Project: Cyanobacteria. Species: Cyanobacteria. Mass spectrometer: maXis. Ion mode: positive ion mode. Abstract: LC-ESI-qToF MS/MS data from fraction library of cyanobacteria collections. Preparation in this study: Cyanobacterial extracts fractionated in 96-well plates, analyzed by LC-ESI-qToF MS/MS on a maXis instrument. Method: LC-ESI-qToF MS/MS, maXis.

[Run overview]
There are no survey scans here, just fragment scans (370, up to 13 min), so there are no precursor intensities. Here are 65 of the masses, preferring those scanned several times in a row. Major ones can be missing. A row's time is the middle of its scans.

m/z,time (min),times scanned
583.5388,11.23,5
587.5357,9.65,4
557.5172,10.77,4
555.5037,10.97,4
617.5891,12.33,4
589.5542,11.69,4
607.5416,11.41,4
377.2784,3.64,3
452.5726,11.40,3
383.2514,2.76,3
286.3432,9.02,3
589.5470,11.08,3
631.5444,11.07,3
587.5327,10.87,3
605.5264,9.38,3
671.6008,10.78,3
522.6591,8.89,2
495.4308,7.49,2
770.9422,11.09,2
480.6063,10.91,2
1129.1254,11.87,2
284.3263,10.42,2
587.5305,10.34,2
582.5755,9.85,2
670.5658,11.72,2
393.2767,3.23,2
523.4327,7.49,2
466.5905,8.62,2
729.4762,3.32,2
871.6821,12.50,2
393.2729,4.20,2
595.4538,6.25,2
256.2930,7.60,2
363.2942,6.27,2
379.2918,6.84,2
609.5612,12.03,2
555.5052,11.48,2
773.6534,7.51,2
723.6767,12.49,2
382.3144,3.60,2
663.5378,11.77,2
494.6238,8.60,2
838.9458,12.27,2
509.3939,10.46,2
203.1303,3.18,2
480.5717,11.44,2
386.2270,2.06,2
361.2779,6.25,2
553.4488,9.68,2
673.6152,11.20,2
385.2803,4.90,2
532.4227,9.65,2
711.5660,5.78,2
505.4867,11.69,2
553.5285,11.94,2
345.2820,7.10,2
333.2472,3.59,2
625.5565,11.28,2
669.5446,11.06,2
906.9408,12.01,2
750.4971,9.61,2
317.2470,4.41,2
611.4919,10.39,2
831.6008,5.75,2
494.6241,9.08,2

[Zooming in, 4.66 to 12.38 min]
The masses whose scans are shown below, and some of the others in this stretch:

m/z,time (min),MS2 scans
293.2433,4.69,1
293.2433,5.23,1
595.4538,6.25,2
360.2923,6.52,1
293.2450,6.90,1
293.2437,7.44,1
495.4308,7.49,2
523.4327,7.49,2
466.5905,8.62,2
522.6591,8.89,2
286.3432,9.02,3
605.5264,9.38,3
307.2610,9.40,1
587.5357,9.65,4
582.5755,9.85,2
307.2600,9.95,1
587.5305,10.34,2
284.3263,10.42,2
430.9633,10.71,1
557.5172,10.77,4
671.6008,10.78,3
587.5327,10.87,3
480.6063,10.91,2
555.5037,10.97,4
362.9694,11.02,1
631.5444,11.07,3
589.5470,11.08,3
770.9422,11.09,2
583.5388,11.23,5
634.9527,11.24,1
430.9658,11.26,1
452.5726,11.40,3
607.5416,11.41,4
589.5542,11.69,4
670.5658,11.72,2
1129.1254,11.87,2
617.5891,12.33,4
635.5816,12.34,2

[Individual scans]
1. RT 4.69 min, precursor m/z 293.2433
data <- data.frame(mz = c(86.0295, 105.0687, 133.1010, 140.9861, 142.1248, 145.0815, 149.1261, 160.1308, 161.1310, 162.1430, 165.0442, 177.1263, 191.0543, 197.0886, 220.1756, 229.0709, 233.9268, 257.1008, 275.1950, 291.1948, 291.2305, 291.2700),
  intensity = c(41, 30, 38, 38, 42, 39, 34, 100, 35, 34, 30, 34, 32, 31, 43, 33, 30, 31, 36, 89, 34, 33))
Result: Best ion formula, uncertain: C14H33N2O4+.

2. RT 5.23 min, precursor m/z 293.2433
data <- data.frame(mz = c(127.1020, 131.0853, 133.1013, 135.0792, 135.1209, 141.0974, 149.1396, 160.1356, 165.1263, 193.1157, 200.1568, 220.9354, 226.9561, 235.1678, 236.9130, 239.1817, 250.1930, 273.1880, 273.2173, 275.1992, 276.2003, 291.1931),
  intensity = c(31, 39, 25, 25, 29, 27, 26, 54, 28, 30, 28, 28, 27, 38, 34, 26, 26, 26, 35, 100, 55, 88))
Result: Best ion formula, uncertain: C14H33N2O4+.

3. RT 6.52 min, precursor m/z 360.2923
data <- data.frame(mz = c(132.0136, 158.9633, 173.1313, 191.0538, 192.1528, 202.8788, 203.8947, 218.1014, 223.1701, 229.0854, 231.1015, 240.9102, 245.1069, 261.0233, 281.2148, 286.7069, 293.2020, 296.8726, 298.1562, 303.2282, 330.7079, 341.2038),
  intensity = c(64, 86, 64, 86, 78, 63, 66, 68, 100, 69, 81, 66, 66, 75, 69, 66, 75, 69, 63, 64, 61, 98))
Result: Best ion formula, uncertain: C20H42NO2S+. This scan alone may not settle the call. Much of the strong signal is not assigned to this ion.

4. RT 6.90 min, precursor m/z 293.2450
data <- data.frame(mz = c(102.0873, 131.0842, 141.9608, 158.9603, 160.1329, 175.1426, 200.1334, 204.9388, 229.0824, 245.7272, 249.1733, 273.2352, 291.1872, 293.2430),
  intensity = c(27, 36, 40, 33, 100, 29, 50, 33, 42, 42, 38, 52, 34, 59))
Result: Tentatively Edetol, CC(O)CN(CCN(CC(C)O)CC(C)O)CC(C)O or a related isomer (C14H32N2O4, [M+H]+).

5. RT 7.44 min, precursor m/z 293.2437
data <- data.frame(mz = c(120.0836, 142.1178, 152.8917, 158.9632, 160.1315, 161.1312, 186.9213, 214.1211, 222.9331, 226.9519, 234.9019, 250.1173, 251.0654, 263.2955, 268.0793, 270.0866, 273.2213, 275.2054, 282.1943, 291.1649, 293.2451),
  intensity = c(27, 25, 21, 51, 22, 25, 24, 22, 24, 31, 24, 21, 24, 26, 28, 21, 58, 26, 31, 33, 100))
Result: Best ion formula, uncertain: C14H33N2O4+.

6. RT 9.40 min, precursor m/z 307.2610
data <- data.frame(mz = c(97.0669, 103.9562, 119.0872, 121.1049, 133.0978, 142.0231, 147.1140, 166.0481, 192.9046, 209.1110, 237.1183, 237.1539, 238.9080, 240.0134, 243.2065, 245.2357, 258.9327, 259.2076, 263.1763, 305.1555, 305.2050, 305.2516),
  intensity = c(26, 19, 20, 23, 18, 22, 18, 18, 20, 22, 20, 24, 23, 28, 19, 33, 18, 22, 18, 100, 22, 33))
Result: Best ion formula, uncertain: C20H35O2+. This scan alone may not settle the call.

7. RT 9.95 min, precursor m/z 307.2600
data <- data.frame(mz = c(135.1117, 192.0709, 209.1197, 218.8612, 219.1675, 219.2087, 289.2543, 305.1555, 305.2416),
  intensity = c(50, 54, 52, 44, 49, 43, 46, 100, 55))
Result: Best ion formula, uncertain: C18H36NaO2+. Another ion of the same compound would help confirm this.

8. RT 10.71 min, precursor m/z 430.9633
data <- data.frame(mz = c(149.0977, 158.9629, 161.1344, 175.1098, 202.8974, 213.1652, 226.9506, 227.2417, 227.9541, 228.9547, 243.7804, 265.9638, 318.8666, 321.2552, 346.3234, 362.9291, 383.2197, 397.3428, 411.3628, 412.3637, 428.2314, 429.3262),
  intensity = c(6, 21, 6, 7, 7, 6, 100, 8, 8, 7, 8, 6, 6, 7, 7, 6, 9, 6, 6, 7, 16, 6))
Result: Reads as inorganic or metal-containing ion. This scan alone may not settle the call.

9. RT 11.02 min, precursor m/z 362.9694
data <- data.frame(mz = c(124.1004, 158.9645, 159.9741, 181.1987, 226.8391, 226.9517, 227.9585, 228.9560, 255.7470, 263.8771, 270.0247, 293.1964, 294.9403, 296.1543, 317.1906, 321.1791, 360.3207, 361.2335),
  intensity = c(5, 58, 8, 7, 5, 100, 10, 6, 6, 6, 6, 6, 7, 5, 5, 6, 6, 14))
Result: Reads as inorganic or metal-containing ion.

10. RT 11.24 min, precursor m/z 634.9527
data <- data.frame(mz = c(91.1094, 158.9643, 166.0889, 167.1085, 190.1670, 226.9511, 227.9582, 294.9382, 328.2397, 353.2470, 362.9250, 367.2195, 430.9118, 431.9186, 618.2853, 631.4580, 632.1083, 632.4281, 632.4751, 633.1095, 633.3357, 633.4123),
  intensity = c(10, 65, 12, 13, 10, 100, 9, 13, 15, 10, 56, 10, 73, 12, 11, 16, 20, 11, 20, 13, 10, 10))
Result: Reads as inorganic or metal-containing ion. This scan alone may not settle the call.

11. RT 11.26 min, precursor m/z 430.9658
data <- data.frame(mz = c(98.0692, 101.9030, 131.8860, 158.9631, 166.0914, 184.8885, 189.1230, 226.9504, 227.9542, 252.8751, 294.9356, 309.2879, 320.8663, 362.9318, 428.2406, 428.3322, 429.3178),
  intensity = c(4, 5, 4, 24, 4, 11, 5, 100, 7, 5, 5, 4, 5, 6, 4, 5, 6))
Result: Reads as inorganic or metal-containing ion. This scan alone may not settle the call.

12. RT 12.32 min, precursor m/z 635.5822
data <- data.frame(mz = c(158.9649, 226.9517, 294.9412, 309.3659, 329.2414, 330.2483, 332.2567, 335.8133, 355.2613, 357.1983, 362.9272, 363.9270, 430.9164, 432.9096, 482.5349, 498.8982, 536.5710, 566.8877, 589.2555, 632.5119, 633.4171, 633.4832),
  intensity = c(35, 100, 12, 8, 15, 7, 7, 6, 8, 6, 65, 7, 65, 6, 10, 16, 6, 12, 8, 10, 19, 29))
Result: Reads as inorganic or metal-containing ion.

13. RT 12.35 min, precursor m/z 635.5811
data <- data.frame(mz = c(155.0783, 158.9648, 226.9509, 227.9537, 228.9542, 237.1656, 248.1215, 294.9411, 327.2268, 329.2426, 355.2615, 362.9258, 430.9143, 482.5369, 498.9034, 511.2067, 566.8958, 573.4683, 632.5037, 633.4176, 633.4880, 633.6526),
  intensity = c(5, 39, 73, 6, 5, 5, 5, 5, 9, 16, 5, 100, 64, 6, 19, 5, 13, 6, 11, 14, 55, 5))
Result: Reads as inorganic or metal-containing ion.

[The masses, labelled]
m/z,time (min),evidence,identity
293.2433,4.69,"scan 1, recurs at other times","tentatively C14H33N2O4+ (perhaps background, or a peak's tail)"
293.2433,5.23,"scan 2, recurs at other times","tentatively C14H33N2O4+ (perhaps background, or a peak's tail)"
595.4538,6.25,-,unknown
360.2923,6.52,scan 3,tentatively C20H42NO2S+ (the spectrum may be mixed)
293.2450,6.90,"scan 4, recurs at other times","tentatively Edetol or an isomer, C14H32N2O4 [M+H]+, usually a lab contaminant (perhaps background, or a peak's tail)"
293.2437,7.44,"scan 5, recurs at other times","tentatively C14H33N2O4+ (perhaps background, or a peak's tail)"
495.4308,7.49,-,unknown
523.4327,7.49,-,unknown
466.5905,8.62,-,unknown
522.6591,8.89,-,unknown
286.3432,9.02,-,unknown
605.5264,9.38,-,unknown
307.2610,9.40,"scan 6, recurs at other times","tentatively C20H35O2+ (perhaps background, or a peak's tail)"
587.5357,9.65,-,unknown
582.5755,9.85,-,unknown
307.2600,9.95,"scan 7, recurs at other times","tentatively C18H36NaO2+ (perhaps background, or a peak's tail)"
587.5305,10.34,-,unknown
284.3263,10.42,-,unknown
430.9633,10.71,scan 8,probably an inorganic or metal-containing ion
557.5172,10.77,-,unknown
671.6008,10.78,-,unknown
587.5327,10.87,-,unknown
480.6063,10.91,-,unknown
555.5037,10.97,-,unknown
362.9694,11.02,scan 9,probably an inorganic or metal-containing ion
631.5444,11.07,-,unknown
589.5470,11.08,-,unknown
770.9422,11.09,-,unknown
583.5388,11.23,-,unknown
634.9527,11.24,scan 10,probably an inorganic or metal-containing ion
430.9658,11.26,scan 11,probably an inorganic or metal-containing ion
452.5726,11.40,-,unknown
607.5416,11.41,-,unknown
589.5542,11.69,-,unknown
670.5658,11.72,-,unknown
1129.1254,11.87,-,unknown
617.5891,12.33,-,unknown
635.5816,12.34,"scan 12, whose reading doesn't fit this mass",unknown